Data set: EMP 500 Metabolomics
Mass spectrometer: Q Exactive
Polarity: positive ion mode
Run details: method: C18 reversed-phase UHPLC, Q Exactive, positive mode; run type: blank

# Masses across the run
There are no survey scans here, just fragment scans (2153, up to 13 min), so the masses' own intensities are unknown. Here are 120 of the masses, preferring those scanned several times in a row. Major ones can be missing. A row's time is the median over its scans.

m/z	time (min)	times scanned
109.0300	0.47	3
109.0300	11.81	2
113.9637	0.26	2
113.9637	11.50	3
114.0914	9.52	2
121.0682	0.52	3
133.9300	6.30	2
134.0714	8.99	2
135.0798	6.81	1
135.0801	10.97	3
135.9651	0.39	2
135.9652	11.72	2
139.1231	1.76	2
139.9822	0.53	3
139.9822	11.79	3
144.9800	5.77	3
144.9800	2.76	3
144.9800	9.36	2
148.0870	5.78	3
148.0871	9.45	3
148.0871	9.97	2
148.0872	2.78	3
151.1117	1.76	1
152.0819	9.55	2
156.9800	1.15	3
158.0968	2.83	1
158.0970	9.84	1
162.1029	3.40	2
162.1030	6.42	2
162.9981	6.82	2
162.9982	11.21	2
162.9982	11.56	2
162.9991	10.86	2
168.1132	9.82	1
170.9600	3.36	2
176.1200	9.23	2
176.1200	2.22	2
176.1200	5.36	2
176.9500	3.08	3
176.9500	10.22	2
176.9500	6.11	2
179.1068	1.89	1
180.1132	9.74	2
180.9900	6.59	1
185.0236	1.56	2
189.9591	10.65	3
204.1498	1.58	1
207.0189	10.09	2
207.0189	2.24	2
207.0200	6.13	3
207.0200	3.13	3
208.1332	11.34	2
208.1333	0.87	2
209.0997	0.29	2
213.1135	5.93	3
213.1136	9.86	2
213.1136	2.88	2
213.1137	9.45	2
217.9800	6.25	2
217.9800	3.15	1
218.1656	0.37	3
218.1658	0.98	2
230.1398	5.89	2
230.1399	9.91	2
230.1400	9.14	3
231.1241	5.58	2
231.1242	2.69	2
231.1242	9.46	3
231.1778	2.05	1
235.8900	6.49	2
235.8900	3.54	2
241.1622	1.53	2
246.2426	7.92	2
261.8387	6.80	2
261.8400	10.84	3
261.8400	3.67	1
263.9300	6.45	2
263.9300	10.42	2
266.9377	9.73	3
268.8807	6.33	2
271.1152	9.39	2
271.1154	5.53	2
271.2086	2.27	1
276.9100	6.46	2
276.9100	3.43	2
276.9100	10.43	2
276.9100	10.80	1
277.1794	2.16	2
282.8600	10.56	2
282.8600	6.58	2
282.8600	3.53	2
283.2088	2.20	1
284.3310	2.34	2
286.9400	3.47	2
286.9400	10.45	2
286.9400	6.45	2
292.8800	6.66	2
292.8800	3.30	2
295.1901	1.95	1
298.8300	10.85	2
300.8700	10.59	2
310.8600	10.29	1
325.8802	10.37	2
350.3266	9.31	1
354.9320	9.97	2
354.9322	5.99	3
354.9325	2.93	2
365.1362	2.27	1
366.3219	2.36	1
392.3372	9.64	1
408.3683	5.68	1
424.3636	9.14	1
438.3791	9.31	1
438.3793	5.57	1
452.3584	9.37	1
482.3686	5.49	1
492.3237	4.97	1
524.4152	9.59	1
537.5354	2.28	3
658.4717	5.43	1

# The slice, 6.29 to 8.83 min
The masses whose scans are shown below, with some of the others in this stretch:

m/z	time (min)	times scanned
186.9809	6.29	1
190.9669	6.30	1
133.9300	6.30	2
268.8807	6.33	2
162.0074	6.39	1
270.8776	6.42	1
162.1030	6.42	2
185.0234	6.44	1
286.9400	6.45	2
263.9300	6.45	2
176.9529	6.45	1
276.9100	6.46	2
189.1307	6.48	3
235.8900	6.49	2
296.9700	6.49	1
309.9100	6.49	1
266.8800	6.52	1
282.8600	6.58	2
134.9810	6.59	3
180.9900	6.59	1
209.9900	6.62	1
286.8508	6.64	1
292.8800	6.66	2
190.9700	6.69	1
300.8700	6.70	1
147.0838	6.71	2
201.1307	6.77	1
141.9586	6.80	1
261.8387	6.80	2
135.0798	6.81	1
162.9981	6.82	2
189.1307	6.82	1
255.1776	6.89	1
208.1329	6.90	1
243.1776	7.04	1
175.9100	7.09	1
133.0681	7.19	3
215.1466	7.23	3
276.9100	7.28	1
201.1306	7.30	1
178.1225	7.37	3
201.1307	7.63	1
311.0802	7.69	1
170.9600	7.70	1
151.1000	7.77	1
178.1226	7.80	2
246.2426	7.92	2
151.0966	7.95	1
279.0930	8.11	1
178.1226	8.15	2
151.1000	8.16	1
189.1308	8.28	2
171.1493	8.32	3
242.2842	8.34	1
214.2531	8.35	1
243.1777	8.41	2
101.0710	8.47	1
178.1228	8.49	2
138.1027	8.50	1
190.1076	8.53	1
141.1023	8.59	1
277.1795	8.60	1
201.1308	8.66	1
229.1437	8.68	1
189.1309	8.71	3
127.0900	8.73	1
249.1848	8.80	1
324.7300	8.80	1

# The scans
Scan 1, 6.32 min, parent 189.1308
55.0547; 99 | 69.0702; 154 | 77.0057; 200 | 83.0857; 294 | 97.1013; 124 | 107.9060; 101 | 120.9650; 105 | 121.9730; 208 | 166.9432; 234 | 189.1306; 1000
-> Ion C10H21OS+, likely [M+H]+ of C10H20OS; structure open. Estimated probability 0.70.
Peak formulas, by exact mass: 55.0547 = C4H7+ (loss of C6H14OS) | 69.0702 = C5H9+ (loss of C5H12OS) | 77.0057 = C2H5OS+ (loss of C8H16) | 83.0857 = C6H11+ (loss of C4H10OS) | 97.1013 = C7H13+ (loss of C3H8OS) | 189.1306 = precursor

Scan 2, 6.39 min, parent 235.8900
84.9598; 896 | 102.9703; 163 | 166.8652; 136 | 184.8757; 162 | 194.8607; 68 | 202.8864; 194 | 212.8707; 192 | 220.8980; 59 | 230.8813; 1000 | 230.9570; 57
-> Reads as inorganic or metal-containing ion. Estimated probability 0.80.

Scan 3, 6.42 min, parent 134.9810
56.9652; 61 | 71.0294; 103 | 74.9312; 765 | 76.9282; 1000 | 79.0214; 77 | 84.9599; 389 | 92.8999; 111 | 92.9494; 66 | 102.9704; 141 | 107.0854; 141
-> Reads as inorganic or metal-containing ion. Estimated probability 0.80.

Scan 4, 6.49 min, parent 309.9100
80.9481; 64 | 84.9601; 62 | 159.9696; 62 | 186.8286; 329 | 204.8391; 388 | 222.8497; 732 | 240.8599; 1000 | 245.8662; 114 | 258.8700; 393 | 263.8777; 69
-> Reads as inorganic or metal-containing ion. Estimated probability 0.65.

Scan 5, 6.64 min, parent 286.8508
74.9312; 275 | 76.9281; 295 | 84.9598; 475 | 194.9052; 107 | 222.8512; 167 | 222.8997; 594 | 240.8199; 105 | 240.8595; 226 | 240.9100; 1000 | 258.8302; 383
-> Reads as inorganic or metal-containing ion. Estimated probability 0.80.

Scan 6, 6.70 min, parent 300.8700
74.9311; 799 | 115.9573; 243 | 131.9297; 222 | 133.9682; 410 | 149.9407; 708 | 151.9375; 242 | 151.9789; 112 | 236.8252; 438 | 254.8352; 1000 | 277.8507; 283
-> Reads as inorganic or metal-containing ion. Estimated probability 0.80.

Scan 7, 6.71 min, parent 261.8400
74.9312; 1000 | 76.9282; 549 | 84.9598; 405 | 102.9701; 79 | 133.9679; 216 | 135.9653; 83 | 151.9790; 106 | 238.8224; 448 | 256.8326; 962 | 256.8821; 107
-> Reads as inorganic or metal-containing ion. Estimated probability 0.80.

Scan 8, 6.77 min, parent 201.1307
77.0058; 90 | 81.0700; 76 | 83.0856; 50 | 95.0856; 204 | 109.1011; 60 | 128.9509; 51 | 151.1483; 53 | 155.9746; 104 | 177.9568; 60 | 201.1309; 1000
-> Tentative composition C11H21OS+. Estimated probability 0.88.
Peak formulas, by exact mass: 77.0058 = C2H5OS+ (loss of C9H16) | 81.0700 = C6H9+ (loss of C5H12OS) | 83.0856 = C6H11+ (loss of C5H10OS) | 95.0856 = C7H11+ (loss of C4H10OS) | 109.1011 = C8H13+ (loss of C3H8OS) | 151.1483 = C11H19+ (loss of H2OS) | 201.1309 = precursor

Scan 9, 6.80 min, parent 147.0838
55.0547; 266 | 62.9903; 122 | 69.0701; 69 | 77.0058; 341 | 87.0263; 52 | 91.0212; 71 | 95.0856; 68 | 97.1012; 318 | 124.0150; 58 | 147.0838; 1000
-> Ion C7H15OS+, likely [M+H]+ of C7H14OS; structure open. Estimated probability 0.85.
Peak formulas, by exact mass: 55.0547 = C4H7+ (loss of C3H8OS) | 62.9903 = CH3OS+ (loss of C6H12) | 69.0701 = C5H9+ (loss of C2H6OS) | 77.0058 = C2H5OS+ (loss of C5H10) | 87.0263 = C4H7S+ (loss of C3H8O) | 91.0212 = C3H7OS+ (loss of C4H8) | 95.0856 = C7H11+ | 97.1012 = C7H13+ (loss of H2OS) | 147.0838 = precursor

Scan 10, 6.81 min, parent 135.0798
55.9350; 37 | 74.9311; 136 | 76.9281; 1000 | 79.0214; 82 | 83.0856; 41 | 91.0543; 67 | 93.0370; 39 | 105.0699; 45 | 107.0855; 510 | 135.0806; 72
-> Tentative composition C9H11O+. The call may need more than this one scan. Some main peaks are unassigned, so the spectrum may be mixed.

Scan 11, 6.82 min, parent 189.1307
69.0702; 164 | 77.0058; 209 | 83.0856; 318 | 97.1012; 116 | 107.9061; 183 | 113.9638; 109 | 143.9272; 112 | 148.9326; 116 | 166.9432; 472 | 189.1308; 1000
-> Ion C10H21OS+, likely [M+H]+ of C10H20OS; structure open. Estimated probability 0.73.
Peak formulas, by exact mass: 69.0702 = C5H9+ (loss of C5H12OS) | 77.0058 = C2H5OS+ (loss of C8H16) | 83.0856 = C6H11+ (loss of C4H10OS) | 97.1012 = C7H13+ (loss of C3H8OS) | 189.1308 = precursor

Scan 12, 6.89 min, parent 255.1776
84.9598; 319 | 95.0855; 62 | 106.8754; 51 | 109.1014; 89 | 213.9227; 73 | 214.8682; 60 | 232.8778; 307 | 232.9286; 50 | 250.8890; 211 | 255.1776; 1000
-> By mass alone: 109.1014 C8H13+, 95.0855 C7H11+.

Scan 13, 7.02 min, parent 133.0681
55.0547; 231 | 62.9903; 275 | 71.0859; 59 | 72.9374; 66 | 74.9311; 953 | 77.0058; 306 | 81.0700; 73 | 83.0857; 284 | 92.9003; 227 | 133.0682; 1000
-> Tentative composition C6H13OS+.

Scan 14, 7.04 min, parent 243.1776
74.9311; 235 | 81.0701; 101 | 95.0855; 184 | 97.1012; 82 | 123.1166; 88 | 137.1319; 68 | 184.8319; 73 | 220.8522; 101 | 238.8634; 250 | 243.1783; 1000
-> By mass alone: 137.1319 C10H17+, 123.1166 C9H15+, 97.1012 C7H13+, 95.0855 C7H11+, 81.0701 C6H9+.

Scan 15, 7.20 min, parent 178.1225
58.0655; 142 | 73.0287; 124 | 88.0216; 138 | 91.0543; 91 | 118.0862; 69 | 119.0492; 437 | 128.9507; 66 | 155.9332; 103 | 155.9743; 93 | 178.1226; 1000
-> Composition C11H16NO+; not identified further. Estimated probability 1.00.
Candidates for C11H16NO [M]+, with the chance of each: 22% trimethyl(phenacyl)azanium, C[N+](C)(C)CC(=O)c1ccccc1 | 14% (2-formylphenyl)methyl-trimethylazanium, C[N+](C)(C)Cc1ccccc1C=O | 10% (3-formylphenyl)methyl-trimethylazanium, C[N+](C)(C)Cc1cccc(C=O)c1 | 3% (4-formylphenyl)methyl-trimethylazanium, C[N+](C)(C)Cc1ccc(C=O)cc1 | 51% not listed
Peak formulas, by exact mass: 58.0655 = C3H8N+ (loss of C8H8O) | 91.0543 = C7H7+ (loss of C4H9NO) | 119.0492 = C8H7O+ (loss of C3H9N) | 178.1226 = precursor

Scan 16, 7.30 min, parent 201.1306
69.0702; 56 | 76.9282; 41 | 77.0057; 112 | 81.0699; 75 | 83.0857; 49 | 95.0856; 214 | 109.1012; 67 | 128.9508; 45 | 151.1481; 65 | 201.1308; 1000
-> Composition C11H21OS+; not identified further. Estimated probability 0.99.
Peak formulas, by exact mass: 69.0702 = C5H9+ (loss of C6H12OS) | 77.0057 = C2H5OS+ (loss of C9H16) | 81.0699 = C6H9+ (loss of C5H12OS) | 83.0857 = C6H11+ (loss of C5H10OS) | 95.0856 = C7H11+ (loss of C4H10OS) | 109.1012 = C8H13+ (loss of C3H8OS) | 151.1481 = C11H19+ (loss of H2OS) | 201.1308 = precursor

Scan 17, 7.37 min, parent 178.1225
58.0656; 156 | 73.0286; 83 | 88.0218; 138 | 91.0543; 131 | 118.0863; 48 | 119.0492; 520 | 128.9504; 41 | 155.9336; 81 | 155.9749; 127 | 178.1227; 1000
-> Composition C11H16NO+; not identified further. Estimated probability 1.00.
Candidates for C11H16NO [M]+, with the chance of each: 22% trimethyl(phenacyl)azanium, C[N+](C)(C)CC(=O)c1ccccc1 | 14% (2-formylphenyl)methyl-trimethylazanium, C[N+](C)(C)Cc1ccccc1C=O | 10% (3-formylphenyl)methyl-trimethylazanium, C[N+](C)(C)Cc1cccc(C=O)c1 | 3% (4-formylphenyl)methyl-trimethylazanium, C[N+](C)(C)Cc1ccc(C=O)cc1 | 51% not listed
Peak formulas, by exact mass: 58.0656 = C3H8N+ (loss of C8H8O) | 91.0543 = C7H7+ (loss of C4H9NO) | 119.0492 = C8H7O+ (loss of C3H9N) | 178.1227 = precursor

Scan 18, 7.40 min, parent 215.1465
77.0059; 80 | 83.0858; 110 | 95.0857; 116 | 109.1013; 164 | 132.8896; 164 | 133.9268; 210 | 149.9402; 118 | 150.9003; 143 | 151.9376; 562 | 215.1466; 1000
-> Tentative composition C12H23OS+. The call may need more than this one scan.

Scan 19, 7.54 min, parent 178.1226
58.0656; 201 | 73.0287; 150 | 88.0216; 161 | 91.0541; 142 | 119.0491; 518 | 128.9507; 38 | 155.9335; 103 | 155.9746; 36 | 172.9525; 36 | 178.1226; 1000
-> Composition C11H16NO+; not identified further. Estimated probability 1.00.
Candidates for C11H16NO [M]+, with the chance of each: 22% trimethyl(phenacyl)azanium, C[N+](C)(C)CC(=O)c1ccccc1 | 14% (2-formylphenyl)methyl-trimethylazanium, C[N+](C)(C)Cc1ccccc1C=O | 10% (3-formylphenyl)methyl-trimethylazanium, C[N+](C)(C)Cc1cccc(C=O)c1 | 3% (4-formylphenyl)methyl-trimethylazanium, C[N+](C)(C)Cc1ccc(C=O)cc1 | 51% not listed
Peak formulas, by exact mass: 58.0656 = C3H8N+ (loss of C8H8O) | 91.0541 = C7H7+ (loss of C4H9NO) | 119.0491 = C8H7O+ (loss of C3H9N) | 178.1226 = precursor

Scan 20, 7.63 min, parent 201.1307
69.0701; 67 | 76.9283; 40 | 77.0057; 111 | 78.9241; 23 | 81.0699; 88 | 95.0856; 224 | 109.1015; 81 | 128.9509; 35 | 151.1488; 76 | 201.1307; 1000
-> Composition C11H21OS+; not identified further. Estimated probability 0.99.
Peak formulas, by exact mass: 69.0701 = C5H9+ (loss of C6H12OS) | 77.0057 = C2H5OS+ (loss of C9H16) | 81.0699 = C6H9+ (loss of C5H12OS) | 95.0856 = C7H11+ (loss of C4H10OS) | 109.1015 = C8H13+ (loss of C3H8OS) | 151.1488 = C11H19+ (loss of H2OS) | 201.1307 = precursor

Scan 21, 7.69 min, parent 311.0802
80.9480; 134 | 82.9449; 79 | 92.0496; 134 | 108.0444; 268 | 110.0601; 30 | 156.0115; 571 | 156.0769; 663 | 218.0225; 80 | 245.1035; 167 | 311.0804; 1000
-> [M+H]+ of Sulfadimethoxine (C12H14N4O4S); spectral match. COc1cc(NS(=O)(=O)c2ccc(N)cc2)nc(OC)n1.
Peak formulas, by exact mass: 92.0496 = C6H6N+ (piece *c1ccc(N)cc1) | 108.0444 = C6H6NO+ | 110.0601 = C6H8NO+ | 156.0115 = C6H6NO2S+ (piece *S(=O)(=O)c1ccc(N)cc1) | 156.0769 = C6H10N3O2+ (piece *Nc1cc(OC)nc(OC)n1) | 218.0225 = C6H8N3O4S+ (piece *S(=O)(=O)Nc1cc(OC)nc(OC)n1) | 245.1035 = C12H13N4O2+ (loss of H2O2S) | 311.0804 = precursor

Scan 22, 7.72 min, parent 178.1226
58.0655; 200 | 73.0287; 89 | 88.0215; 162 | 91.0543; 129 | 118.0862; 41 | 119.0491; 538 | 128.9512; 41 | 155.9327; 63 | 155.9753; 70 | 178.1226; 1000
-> Composition C11H16NO+; not identified further. Estimated probability 1.00.
Candidates for C11H16NO [M]+, with the chance of each: 22% trimethyl(phenacyl)azanium, C[N+](C)(C)CC(=O)c1ccccc1 | 14% (2-formylphenyl)methyl-trimethylazanium, C[N+](C)(C)Cc1ccccc1C=O | 10% (3-formylphenyl)methyl-trimethylazanium, C[N+](C)(C)Cc1cccc(C=O)c1 | 3% (4-formylphenyl)methyl-trimethylazanium, C[N+](C)(C)Cc1ccc(C=O)cc1 | 51% not listed
Peak formulas, by exact mass: 58.0655 = C3H8N+ (loss of C8H8O) | 91.0543 = C7H7+ (loss of C4H9NO) | 119.0491 = C8H7O+ (loss of C3H9N) | 178.1226 = precursor

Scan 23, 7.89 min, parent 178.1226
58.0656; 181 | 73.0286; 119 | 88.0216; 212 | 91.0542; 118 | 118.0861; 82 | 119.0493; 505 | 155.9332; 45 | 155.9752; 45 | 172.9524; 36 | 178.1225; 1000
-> Composition C11H16NO+; not identified further. Estimated probability 1.00.
Candidates for C11H16NO [M]+, with the chance of each: 22% trimethyl(phenacyl)azanium, C[N+](C)(C)CC(=O)c1ccccc1 | 14% (2-formylphenyl)methyl-trimethylazanium, C[N+](C)(C)Cc1ccccc1C=O | 10% (3-formylphenyl)methyl-trimethylazanium, C[N+](C)(C)Cc1cccc(C=O)c1 | 3% (4-formylphenyl)methyl-trimethylazanium, C[N+](C)(C)Cc1ccc(C=O)cc1 | 51% not listed
Peak formulas, by exact mass: 58.0656 = C3H8N+ (loss of C8H8O) | 91.0542 = C7H7+ (loss of C4H9NO) | 119.0493 = C8H7O+ (loss of C3H9N) | 178.1225 = precursor

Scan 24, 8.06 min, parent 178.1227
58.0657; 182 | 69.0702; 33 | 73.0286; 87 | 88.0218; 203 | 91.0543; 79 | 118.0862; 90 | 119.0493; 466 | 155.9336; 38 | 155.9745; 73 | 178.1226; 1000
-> Composition C11H16NO+; not identified further. Estimated probability 1.00.
Candidates for C11H16NO [M]+, with the chance of each: 23% trimethyl(phenacyl)azanium, C[N+](C)(C)CC(=O)c1ccccc1 | 14% (2-formylphenyl)methyl-trimethylazanium, C[N+](C)(C)Cc1ccccc1C=O | 10% (3-formylphenyl)methyl-trimethylazanium, C[N+](C)(C)Cc1cccc(C=O)c1 | 3% (4-formylphenyl)methyl-trimethylazanium, C[N+](C)(C)Cc1ccc(C=O)cc1 | 50% not listed
Peak formulas, by exact mass: 58.0657 = C3H8N+ (loss of C8H8O) | 69.0702 = C5H9+ (loss of C6H7NO) | 91.0543 = C7H7+ (loss of C4H9NO) | 119.0493 = C8H7O+ (loss of C3H9N) | 178.1226 = precursor

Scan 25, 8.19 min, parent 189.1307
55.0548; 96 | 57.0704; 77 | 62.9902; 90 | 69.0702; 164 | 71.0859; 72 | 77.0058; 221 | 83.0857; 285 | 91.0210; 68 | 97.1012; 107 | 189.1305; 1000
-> Ion C10H21OS+, likely [M+H]+ of C10H20OS; structure open. Estimated probability 0.90.
Peak formulas, by exact mass: 55.0548 = C4H7+ (loss of C6H14OS) | 57.0704 = C4H9+ (loss of C6H12OS) | 62.9902 = CH3OS+ (loss of C9H18) | 69.0702 = C5H9+ (loss of C5H12OS) | 71.0859 = C5H11+ (loss of C5H10OS) | 77.0058 = C2H5OS+ (loss of C8H16) | 83.0857 = C6H11+ (loss of C4H10OS) | 91.0210 = C3H7OS+ (loss of C7H14) | 97.1012 = C7H13+ (loss of C3H8OS) | 189.1305 = precursor

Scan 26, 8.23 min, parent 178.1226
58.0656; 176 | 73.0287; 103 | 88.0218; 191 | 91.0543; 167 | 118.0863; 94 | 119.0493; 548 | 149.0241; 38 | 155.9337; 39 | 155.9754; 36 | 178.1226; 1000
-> Composition C11H16NO+; not identified further. Estimated probability 1.00.
Candidates for C11H16NO [M]+, with the chance of each: 22% trimethyl(phenacyl)azanium, C[N+](C)(C)CC(=O)c1ccccc1 | 14% (2-formylphenyl)methyl-trimethylazanium, C[N+](C)(C)Cc1ccccc1C=O | 10% (3-formylphenyl)methyl-trimethylazanium, C[N+](C)(C)Cc1cccc(C=O)c1 | 3% (4-formylphenyl)methyl-trimethylazanium, C[N+](C)(C)Cc1ccc(C=O)cc1 | 51% not listed
Peak formulas, by exact mass: 58.0656 = C3H8N+ (loss of C8H8O) | 91.0543 = C7H7+ (loss of C4H9NO) | 119.0493 = C8H7O+ (loss of C3H9N) | 178.1226 = precursor

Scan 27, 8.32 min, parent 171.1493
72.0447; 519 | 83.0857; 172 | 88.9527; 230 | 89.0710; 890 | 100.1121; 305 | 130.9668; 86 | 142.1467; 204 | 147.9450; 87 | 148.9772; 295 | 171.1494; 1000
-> Ion C9H19N2O+, likely [M+H]+ of C9H18N2O; structure open. Estimated probability 0.93.
Candidates for C9H18N2O [M+H]+, with the chance of each: 36% 3-Cyclohexyl-1,1-dimethylurea, CN(C)C(=O)NC1CCCCC1 | 64% not listed
Peak formulas, by exact mass: 72.0447 = C3H6NO+ (loss of C6H13N) | 83.0857 = C6H11+ (loss of C3H8N2O) | 89.0710 = C3H9N2O+ (loss of C6H10) | 100.1121 = C6H14N+ (loss of C3H5NO) | 171.1494 = precursor

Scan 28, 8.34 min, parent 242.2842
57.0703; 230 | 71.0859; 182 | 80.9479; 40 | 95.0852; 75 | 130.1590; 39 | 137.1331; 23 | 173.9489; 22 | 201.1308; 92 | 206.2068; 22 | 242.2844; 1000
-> Composition C16H36N+; not identified further. Estimated probability 1.00.
Peak formulas, by exact mass: 57.0703 = C4H9+ (loss of C12H27N) | 71.0859 = C5H11+ (loss of C11H25N) | 130.1590 = C8H20N+ (loss of C8H16) | 242.2844 = precursor

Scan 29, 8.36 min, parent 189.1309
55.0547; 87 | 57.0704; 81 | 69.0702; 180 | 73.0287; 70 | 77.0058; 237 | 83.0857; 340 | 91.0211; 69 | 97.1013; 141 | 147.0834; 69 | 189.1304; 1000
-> Ion C10H21OS+, likely [M+H]+ of C10H20OS; structure open. Estimated probability 0.90.
Peak formulas, by exact mass: 55.0547 = C4H7+ (loss of C6H14OS) | 57.0704 = C4H9+ (loss of C6H12OS) | 69.0702 = C5H9+ (loss of C5H12OS) | 77.0058 = C2H5OS+ (loss of C8H16) | 83.0857 = C6H11+ (loss of C4H10OS) | 91.0211 = C3H7OS+ (loss of C7H14) | 97.1013 = C7H13+ (loss of C3H8OS) | 147.0834 = C7H15OS+ (loss of C3H6) | 189.1304 = precursor

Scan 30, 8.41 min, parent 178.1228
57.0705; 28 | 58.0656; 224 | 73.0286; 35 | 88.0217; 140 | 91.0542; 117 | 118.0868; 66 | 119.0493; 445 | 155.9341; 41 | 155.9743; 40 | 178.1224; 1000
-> Composition C11H16NO+; not identified further. Estimated probability 1.00.
Candidates for C11H16NO [M]+, with the chance of each: 17% (3-formylphenyl)methyl-trimethylazanium, C[N+](C)(C)Cc1cccc(C=O)c1 | 17% (2-formylphenyl)methyl-trimethylazanium, C[N+](C)(C)Cc1ccccc1C=O | 16% trimethyl(phenacyl)azanium, C[N+](C)(C)CC(=O)c1ccccc1 | 4% (4-formylphenyl)methyl-trimethylazanium, C[N+](C)(C)Cc1ccc(C=O)cc1 | 46% not listed
Peak formulas, by exact mass: 57.0705 = C4H9+ (loss of C7H7NO) | 58.0656 = C3H8N+ (loss of C8H8O) | 91.0542 = C7H7+ (loss of C4H9NO) | 119.0493 = C8H7O+ (loss of C3H9N) | 178.1224 = precursor

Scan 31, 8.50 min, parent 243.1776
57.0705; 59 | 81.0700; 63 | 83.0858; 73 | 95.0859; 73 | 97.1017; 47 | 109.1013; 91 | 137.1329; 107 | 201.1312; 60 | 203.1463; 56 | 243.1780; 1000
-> Tentative composition C14H27OS+. Estimated probability 0.59.
Peak formulas, by exact mass: 57.0705 = C4H9+ (loss of C10H18OS) | 81.0700 = C6H9+ (loss of C8H18OS) | 83.0858 = C6H11+ (loss of C8H16OS) | 95.0859 = C7H11+ (loss of C7H16OS) | 97.1017 = C7H13+ (loss of C7H14OS) | 109.1013 = C8H13+ (loss of C6H14OS) | 137.1329 = C10H17+ (loss of C4H10OS) | 201.1312 = C11H21OS+ (loss of C3H6) | 203.1463 = C11H23OS+ (loss of C3H4) | 243.1780 = precursor

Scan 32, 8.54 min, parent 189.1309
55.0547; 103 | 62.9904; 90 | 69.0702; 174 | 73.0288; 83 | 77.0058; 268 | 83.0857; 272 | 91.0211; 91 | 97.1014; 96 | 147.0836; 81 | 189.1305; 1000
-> Ion C10H21OS+, likely [M+H]+ of C10H20OS; structure open. Estimated probability 0.90.
Peak formulas, by exact mass: 55.0547 = C4H7+ (loss of C6H14OS) | 62.9904 = CH3OS+ (loss of C9H18) | 69.0702 = C5H9+ (loss of C5H12OS) | 77.0058 = C2H5OS+ (loss of C8H16) | 83.0857 = C6H11+ (loss of C4H10OS) | 91.0211 = C3H7OS+ (loss of C7H14) | 97.1014 = C7H13+ (loss of C3H8OS) | 147.0836 = C7H15OS+ (loss of C3H6) | 189.1305 = precursor

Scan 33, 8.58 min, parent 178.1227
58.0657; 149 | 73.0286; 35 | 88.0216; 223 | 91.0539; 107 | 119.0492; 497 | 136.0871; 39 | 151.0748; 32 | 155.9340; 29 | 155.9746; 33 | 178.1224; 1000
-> Composition C11H16NO+; not identified further. Estimated probability 1.00.
Candidates for C11H16NO [M]+, with the chance of each: 23% trimethyl(phenacyl)azanium, C[N+](C)(C)CC(=O)c1ccccc1 | 14% (2-formylphenyl)methyl-trimethylazanium, C[N+](C)(C)Cc1ccccc1C=O | 10% (3-formylphenyl)methyl-trimethylazanium, C[N+](C)(C)Cc1cccc(C=O)c1 | 3% (4-formylphenyl)methyl-trimethylazanium, C[N+](C)(C)Cc1ccc(C=O)cc1 | 50% not listed
Peak formulas, by exact mass: 58.0657 = C3H8N+ (loss of C8H8O) | 91.0539 = C7H7+ (loss of C4H9NO) | 119.0492 = C8H7O+ (loss of C3H9N) | 178.1224 = precursor

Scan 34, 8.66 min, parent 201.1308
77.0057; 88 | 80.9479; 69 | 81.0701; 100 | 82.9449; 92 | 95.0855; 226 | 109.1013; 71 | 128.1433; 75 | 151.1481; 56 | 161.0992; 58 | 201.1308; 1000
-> Composition C11H21OS+; not identified further. Estimated probability 0.99.
Peak formulas, by exact mass: 77.0057 = C2H5OS+ (loss of C9H16) | 81.0701 = C6H9+ (loss of C5H12OS) | 95.0855 = C7H11+ (loss of C4H10OS) | 109.1013 = C8H13+ (loss of C3H8OS) | 151.1481 = C11H19+ (loss of H2OS) | 161.0992 = C8H17OS+ (loss of C3H4) | 201.1308 = precursor

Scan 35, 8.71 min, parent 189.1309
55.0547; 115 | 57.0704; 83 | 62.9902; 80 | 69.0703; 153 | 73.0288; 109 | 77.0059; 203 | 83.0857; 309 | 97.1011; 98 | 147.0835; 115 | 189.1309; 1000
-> Ion C10H21OS+, likely [M+H]+ of C10H20OS; structure open. Estimated probability 0.90.
Peak formulas, by exact mass: 55.0547 = C4H7+ (loss of C6H14OS) | 57.0704 = C4H9+ (loss of C6H12OS) | 62.9902 = CH3OS+ (loss of C9H18) | 69.0703 = C5H9+ (loss of C5H12OS) | 77.0059 = C2H5OS+ (loss of C8H16) | 83.0857 = C6H11+ (loss of C4H10OS) | 97.1011 = C7H13+ (loss of C3H8OS) | 147.0835 = C7H15OS+ (loss of C3H6) | 189.1309 = precursor

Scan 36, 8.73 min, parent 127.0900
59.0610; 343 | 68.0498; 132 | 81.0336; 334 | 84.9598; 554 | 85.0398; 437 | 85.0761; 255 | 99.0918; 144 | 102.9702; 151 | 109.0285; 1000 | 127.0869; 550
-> Not annotated.

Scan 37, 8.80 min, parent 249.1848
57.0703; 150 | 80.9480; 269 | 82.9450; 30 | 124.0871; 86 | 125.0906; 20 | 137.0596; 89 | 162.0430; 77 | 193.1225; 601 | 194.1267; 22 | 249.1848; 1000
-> Precursor loses C4H8 to 193.1225. By mass alone: 57.0703 C4H9+.

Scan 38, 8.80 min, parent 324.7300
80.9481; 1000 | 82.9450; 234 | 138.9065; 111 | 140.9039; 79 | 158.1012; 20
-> Reads as inorganic or metal-containing ion. Estimated probability 0.80.

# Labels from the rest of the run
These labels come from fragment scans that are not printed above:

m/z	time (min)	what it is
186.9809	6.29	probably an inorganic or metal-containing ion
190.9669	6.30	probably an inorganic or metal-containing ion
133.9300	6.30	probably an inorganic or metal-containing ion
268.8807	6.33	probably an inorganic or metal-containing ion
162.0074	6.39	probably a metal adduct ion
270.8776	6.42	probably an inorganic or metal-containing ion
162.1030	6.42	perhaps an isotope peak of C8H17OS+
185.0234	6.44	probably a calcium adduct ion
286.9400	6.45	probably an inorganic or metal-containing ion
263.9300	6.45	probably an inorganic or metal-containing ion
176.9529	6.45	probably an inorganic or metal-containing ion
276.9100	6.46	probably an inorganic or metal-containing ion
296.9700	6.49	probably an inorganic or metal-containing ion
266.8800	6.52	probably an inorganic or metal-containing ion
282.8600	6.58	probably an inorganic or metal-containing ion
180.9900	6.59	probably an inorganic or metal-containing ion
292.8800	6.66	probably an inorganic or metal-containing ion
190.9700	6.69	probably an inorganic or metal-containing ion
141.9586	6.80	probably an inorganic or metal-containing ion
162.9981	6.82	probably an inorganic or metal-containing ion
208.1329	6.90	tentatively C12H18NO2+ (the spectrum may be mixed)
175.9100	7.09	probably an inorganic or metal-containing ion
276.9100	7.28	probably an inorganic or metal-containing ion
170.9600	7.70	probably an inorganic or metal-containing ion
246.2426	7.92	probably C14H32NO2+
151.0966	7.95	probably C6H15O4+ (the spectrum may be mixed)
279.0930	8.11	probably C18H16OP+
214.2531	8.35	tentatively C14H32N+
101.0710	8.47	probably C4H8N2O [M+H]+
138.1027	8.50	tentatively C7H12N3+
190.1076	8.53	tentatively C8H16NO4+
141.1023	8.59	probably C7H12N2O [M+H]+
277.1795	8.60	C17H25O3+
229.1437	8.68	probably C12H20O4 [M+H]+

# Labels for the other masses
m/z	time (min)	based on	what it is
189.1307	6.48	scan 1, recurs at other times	probably C10H20OS [M+H]+ (perhaps background, or a peak's tail)
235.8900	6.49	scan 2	probably an inorganic or metal-containing ion
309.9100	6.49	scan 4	probably an inorganic or metal-containing ion
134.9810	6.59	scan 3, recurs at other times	probably an inorganic or metal-containing ion (perhaps background, or a peak's tail)
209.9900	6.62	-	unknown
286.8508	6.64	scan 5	probably an inorganic or metal-containing ion
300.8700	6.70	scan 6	probably an inorganic or metal-containing ion
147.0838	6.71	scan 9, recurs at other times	probably C7H14OS [M+H]+ (perhaps background, or a peak's tail)
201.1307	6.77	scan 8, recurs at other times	tentatively C11H21OS+ (perhaps background, or a peak's tail)
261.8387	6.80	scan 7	probably an inorganic or metal-containing ion
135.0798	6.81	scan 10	tentatively C9H11O+ (the spectrum may be mixed)
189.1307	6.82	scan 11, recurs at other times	probably C10H20OS [M+H]+ (perhaps background, or a peak's tail)
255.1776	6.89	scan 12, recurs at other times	unknown (perhaps background, or a peak's tail)
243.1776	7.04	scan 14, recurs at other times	unknown (perhaps background, or a peak's tail)
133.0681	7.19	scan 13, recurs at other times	tentatively C6H13OS+ (perhaps background, or a peak's tail)
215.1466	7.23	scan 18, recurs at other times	tentatively C12H23OS+ (perhaps background, or a peak's tail)
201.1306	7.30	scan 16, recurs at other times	C11H21OS+ (perhaps background, or a peak's tail)
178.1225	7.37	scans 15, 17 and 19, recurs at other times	C11H16NO+ (perhaps background, or a peak's tail)
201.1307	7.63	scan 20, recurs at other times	C11H21OS+ (perhaps background, or a peak's tail)
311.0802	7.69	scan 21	putatively Sulfadimethoxine, C12H14N4O4S [M+H]+, often an added standard
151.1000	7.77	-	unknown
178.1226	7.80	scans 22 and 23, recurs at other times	C11H16NO+ (perhaps background, or a peak's tail)
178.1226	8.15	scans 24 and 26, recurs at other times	C11H16NO+ (perhaps background, or a peak's tail)
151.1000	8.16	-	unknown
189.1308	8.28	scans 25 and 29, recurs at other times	probably C10H20OS [M+H]+ (perhaps background, or a peak's tail)
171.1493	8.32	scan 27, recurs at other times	probably C9H18N2O [M+H]+ (perhaps background, or a peak's tail)
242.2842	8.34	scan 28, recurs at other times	C16H36N+ (perhaps background, or a peak's tail)
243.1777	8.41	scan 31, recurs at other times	tentatively C14H27OS+ (perhaps background, or a peak's tail)
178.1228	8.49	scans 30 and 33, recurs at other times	C11H16NO+ (perhaps background, or a peak's tail)
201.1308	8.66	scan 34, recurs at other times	C11H21OS+ (perhaps background, or a peak's tail)
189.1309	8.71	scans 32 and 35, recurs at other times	probably C10H20OS [M+H]+ (perhaps background, or a peak's tail)
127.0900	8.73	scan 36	unknown
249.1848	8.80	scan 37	unknown
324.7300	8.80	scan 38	probably an inorganic or metal-containing ion